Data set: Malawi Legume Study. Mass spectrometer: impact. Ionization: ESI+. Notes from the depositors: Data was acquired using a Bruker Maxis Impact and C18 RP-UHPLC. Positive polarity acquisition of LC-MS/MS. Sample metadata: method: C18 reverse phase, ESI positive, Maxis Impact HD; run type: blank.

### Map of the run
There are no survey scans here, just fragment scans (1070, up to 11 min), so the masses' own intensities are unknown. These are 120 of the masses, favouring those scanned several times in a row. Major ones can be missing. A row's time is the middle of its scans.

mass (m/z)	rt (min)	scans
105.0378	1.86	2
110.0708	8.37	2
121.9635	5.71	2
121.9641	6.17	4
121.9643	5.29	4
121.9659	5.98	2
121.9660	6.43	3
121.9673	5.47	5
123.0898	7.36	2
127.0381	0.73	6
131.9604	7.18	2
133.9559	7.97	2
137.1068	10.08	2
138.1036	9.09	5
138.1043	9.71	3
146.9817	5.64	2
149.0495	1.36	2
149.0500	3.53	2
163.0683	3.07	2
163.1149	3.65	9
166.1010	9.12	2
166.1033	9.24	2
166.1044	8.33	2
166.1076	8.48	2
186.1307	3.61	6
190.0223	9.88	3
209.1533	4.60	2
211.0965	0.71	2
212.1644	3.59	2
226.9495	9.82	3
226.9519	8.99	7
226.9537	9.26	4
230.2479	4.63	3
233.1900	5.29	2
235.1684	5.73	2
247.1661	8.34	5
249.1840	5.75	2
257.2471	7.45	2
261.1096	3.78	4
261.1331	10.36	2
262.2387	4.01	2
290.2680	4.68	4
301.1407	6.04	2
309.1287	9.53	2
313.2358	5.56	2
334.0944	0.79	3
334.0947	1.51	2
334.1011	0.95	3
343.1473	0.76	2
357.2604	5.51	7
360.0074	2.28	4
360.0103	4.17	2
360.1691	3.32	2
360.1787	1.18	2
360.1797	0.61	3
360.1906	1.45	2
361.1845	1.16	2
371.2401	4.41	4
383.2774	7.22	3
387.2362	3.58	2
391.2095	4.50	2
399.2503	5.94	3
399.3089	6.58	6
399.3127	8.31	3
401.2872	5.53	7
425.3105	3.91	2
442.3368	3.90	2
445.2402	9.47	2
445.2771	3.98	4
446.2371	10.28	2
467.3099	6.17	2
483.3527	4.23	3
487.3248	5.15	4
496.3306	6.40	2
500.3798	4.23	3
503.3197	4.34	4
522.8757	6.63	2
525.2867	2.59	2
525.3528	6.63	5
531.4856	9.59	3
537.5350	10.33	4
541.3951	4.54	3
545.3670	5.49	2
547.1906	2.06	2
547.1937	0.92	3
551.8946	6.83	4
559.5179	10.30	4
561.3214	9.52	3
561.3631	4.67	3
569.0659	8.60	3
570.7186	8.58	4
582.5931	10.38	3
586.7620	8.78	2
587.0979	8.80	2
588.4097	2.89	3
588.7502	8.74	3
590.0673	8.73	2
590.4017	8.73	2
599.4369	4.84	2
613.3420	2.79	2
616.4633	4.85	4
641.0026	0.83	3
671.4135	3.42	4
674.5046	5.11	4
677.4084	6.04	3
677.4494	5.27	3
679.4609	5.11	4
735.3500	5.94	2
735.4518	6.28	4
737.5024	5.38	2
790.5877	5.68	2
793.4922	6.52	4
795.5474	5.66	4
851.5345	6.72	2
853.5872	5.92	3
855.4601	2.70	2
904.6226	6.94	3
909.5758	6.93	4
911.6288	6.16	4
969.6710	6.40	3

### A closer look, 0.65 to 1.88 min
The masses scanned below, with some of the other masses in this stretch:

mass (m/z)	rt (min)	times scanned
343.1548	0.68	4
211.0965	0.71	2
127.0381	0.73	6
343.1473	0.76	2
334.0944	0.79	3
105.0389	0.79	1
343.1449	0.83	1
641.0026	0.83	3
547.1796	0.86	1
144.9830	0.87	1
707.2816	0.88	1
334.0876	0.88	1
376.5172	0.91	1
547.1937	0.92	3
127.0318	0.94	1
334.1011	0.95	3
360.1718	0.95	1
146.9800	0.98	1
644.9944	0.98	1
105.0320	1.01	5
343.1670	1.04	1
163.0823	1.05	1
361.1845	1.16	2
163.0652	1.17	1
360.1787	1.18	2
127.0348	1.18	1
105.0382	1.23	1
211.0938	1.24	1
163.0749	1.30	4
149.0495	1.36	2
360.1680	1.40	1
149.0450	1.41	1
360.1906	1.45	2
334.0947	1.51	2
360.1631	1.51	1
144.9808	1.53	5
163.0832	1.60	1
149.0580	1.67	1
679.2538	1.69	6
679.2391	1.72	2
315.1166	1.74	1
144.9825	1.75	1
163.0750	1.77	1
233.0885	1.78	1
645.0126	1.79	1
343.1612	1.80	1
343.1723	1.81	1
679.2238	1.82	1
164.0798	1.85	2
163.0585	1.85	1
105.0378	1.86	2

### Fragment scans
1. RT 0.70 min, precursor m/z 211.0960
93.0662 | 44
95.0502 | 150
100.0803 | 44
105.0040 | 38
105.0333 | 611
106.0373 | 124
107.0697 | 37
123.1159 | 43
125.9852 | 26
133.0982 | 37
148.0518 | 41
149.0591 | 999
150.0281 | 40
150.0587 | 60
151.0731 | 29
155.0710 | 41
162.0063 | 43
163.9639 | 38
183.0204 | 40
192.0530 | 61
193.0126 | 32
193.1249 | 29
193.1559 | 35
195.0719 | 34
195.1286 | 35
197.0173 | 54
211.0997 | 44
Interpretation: Ion C11H15O4+, likely [M+H]+ of C11H14O4; structure open. (p = 0.96). Class: Benzene and substituted derivatives.
Peaks:
- 155.0710 C8H11O3+ loss of C3H4O
- 149.0591 C9H9O2+ loss of C2H6O2
- 123.1159 C9H15+ loss of C2O4
- 105.0333 C7H5O+
- 95.0502 C6H7O+
Structure candidates for C11H14O4 [M+H]+, most likely first:
- 2-(2-Hydroxyethoxy)ethyl benzoate, O=C(OCCOCCO)c1ccccc1, p=0.51
- none of these, p=0.49

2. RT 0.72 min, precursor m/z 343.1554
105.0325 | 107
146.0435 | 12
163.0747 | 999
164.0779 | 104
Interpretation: [M+H]+ of C20H22O5; best candidate, uncertain: Di(propylene glycol) dibenzoate, CC(COCC(C)OC(=O)c1ccccc1)OC(=O)c1ccccc1. (p = 0.61). Class: Benzene and substituted derivatives.
Peaks:
- 163.0747 C10H11O2+
- 105.0325 C7H5O+
Structure candidates for C20H22O5 [M+H]+, most likely first:
- Di(propylene glycol) dibenzoate, CC(COCC(C)OC(=O)c1ccccc1)OC(=O)c1ccccc1, p=0.61
- 2-(2-benzoyloxypropoxy)propyl benzoate, CC(COC(=O)c1ccccc1)OCC(C)OC(=O)c1ccccc1, p=0.11
- 3-(3-benzoyloxypropoxy)propyl benzoate, O=C(OCCCOCCCOC(=O)c1ccccc1)c1ccccc1, p=0.10
- 2-(1-benzoyloxypropan-2-yloxy)propyl benzoate, CC(COC(=O)c1ccccc1)OC(C)COC(=O)c1ccccc1, p=0.09
- none of these, p=0.09

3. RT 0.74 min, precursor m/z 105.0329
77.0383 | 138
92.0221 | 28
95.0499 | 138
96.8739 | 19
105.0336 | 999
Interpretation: The ion is C7H5O+. May be an in-source fragment.

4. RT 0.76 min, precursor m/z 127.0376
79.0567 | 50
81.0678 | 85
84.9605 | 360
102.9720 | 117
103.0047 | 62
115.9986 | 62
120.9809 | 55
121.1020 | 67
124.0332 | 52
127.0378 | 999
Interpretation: Likely inorganic or metal-containing ion. A better scan would help confirm this. (p = 0.65)

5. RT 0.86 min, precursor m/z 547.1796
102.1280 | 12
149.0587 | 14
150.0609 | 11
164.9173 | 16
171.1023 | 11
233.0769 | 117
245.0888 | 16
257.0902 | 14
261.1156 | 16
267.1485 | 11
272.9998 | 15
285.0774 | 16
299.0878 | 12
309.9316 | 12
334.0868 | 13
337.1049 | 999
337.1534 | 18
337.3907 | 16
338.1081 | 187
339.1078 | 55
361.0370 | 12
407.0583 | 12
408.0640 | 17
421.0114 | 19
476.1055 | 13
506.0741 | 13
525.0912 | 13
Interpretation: Ranked ion formulas (unconfirmed): C22H31N2O14+ 0.09.

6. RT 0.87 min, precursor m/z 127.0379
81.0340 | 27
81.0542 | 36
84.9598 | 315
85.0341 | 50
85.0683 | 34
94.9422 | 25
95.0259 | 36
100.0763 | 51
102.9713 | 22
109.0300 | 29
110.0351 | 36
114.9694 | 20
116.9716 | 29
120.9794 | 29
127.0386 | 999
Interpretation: Best ion formula, uncertain: C6H7O3+. A better scan would help confirm this.

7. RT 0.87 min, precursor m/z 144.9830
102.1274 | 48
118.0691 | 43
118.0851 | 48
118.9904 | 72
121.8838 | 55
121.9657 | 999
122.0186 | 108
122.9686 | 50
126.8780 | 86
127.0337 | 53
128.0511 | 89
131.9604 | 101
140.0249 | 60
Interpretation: Best ion formula, uncertain: C5H2N2NaS+. The call may need more than this one scan. Much of the strong signal is not assigned to this ion.

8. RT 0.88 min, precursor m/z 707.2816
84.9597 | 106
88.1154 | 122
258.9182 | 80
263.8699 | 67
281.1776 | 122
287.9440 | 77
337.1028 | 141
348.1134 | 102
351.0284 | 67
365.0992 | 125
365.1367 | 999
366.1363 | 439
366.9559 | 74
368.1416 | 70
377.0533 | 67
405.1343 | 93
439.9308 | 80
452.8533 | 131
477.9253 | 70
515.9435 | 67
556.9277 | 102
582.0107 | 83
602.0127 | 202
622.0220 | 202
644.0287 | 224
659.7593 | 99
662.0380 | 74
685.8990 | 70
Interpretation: Tentatively Di(propylene glycol) dibenzoate, CC(COCC(C)OC(=O)c1ccccc1)OC(=O)c1ccccc1 or a related isomer (C20H22O5, [2M+Na]+). This ion alone may not settle the call. (p = 0.62).
Peaks:
- 377.0533 C17H13O10+

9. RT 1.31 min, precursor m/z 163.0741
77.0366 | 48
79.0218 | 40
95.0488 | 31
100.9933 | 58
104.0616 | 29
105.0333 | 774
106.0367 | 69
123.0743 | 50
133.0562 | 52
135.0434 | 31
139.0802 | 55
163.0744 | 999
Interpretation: Ion C10H11O2+, likely [M+H]+ of C10H10O2; structure open. A better scan would help confirm this. (p = 0.87).
Peaks:
- 163.0744 C10H11O2+ precursor
- 105.0333 C7H5O+ loss of C3H6O

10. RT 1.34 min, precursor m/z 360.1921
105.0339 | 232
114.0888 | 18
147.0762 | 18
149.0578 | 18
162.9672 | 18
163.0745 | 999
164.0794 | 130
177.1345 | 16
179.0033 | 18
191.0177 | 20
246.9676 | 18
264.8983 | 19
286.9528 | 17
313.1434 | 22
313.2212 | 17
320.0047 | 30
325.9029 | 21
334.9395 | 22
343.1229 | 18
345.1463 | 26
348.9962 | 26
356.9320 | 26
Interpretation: Ranked ion formulas (unconfirmed): C19H26N3O4+ 0.29.

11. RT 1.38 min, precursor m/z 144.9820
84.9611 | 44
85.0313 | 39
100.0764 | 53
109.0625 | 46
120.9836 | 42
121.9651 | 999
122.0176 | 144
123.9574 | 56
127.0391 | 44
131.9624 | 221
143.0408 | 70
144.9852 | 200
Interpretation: Likely inorganic or metal-containing ion. (p = 0.80)

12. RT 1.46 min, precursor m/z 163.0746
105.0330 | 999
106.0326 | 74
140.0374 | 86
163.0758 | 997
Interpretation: Ion C10H11O2+, likely [M+H]+ of C10H10O2; structure open. (p = 0.73).
Peaks:
- 163.0758 C10H11O2+ precursor
- 105.0330 C7H5O+ loss of C3H6O
Structure candidates for C10H10O2 [M+H]+, most likely first:
- Allyl benzoate, C=CCOC(=O)c1ccccc1, p=0.34
- Benzoylacetone, CC(=O)CC(=O)c1ccccc1, p=0.04
- none of these, p=0.62

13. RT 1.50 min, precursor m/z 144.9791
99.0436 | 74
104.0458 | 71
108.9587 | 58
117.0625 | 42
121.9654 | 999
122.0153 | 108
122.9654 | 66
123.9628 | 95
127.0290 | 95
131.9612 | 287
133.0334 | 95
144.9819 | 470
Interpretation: Likely inorganic or metal-containing ion. (p = 0.80)

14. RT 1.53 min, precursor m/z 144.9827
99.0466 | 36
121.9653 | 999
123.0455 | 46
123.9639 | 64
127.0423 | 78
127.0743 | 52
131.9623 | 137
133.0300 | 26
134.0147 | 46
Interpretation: Likely inorganic or metal-containing ion. (p = 0.80)

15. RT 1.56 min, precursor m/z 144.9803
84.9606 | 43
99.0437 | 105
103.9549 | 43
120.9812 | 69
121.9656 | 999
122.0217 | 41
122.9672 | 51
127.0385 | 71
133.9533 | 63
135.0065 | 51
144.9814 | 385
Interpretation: Likely inorganic or metal-containing ion. (p = 0.80)

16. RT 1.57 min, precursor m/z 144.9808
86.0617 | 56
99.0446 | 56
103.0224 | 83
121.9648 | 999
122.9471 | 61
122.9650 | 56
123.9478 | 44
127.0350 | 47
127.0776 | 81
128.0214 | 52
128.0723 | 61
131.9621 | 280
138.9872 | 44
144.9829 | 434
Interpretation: Likely inorganic or metal-containing ion. (p = 0.80)

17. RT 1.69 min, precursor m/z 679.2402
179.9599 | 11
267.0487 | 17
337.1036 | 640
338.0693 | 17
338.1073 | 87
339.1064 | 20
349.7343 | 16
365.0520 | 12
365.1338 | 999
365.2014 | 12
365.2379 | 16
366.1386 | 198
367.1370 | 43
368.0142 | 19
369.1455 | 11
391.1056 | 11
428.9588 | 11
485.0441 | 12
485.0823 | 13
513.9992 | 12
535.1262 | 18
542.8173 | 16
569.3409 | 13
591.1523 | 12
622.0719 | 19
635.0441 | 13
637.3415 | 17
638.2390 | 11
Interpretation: Best ion formula, uncertain: C35H35N8O5S+. A better scan would help confirm this. (p = 0.60).
Peaks:
- 367.1370 C22H23O3S+
Structure candidates for C35H34N8O5S [M+H]+, most likely first:
- [C-]#[N+]C(=Cc1cc2c(s1)-c1ccc(N(C)CCOC(=O)NCc3ccc(COc4nc(N)nc5nc[nH]c45)cc3)cc1C2(C)C)C(=O)OC, p=0.13
- COC(=O)C(C#N)=Cc1cc2c(s1)-c1ccc(N(C)CCOC(=O)NCc3ccc(COc4nc(N)nc5nc[nH]c45)cc3)cc1C2(C)C, p=0.08
- none of these, p=0.79

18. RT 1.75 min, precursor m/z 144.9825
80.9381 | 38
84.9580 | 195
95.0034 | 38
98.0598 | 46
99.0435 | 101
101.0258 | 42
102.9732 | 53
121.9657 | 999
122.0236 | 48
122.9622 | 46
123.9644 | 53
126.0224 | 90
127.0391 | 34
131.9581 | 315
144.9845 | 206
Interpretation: Likely inorganic or metal-containing ion. (p = 0.80)

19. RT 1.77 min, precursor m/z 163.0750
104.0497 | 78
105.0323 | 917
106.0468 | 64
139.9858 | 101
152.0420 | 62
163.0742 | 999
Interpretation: Ion C10H11O2+, likely [M+H]+ of C10H10O2; structure open. (p = 0.86).
Peaks:
- 163.0742 C10H11O2+ precursor
- 105.0323 C7H5O+ loss of C3H6O

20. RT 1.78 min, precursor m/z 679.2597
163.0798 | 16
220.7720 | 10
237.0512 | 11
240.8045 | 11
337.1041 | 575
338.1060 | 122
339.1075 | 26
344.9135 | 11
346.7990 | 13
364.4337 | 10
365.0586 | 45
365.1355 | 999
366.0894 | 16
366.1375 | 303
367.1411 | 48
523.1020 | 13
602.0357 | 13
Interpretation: Ranked ion formulas (unconfirmed): C31H44NaO15+ 0.08.

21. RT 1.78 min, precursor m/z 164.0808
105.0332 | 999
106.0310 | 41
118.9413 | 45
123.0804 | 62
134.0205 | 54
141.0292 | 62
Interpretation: Ranked ion formulas (unconfirmed): C8H10N3O+ 0.18.

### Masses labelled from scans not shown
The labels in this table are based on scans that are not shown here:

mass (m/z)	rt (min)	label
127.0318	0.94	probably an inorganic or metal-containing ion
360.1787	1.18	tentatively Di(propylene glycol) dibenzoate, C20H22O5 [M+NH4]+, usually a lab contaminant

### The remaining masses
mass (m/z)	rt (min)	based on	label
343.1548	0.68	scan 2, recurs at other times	tentatively Di(propylene glycol) dibenzoate, C20H22O5 [M+H]+, usually a lab contaminant (perhaps background, or a peak's tail)
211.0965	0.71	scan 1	probably C11H14O4 [M+H]+
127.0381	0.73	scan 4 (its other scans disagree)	probably an inorganic or metal-containing ion
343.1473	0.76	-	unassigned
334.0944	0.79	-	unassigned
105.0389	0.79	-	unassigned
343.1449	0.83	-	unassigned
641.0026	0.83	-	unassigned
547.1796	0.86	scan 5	unassigned
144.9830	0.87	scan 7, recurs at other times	tentatively C5H2N2NaS+ (the spectrum may be mixed) (perhaps background, or a peak's tail)
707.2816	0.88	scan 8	tentatively Di(propylene glycol) dibenzoate or an isomer, C20H22O5 [2M+Na]+, usually a lab contaminant
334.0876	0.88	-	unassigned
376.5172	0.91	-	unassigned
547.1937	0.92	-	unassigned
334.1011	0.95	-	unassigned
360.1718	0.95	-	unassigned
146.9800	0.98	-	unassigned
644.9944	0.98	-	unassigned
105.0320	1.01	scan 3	probably C7H5O+
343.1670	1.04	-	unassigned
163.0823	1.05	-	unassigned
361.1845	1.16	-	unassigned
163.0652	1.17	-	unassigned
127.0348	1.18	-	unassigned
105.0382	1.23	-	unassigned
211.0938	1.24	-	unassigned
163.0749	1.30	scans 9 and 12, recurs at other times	probably C10H10O2 [M+H]+ (perhaps background, or a peak's tail)
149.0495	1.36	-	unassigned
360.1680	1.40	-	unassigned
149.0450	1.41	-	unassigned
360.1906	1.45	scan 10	unassigned
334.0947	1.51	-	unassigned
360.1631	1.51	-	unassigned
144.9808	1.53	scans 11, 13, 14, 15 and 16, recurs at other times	probably an inorganic or metal-containing ion (perhaps background, or a peak's tail)
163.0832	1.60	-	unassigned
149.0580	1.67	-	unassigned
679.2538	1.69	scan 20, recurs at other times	unassigned (perhaps background, or a peak's tail)
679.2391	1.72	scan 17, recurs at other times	tentatively C35H35N8O5S+ (perhaps background, or a peak's tail)
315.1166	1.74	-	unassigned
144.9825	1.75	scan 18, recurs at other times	probably an inorganic or metal-containing ion (perhaps background, or a peak's tail)
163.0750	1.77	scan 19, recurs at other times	probably C10H10O2 [M+H]+ (perhaps background, or a peak's tail)
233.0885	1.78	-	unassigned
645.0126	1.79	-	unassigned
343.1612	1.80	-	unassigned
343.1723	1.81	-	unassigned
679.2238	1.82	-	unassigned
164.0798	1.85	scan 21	unassigned
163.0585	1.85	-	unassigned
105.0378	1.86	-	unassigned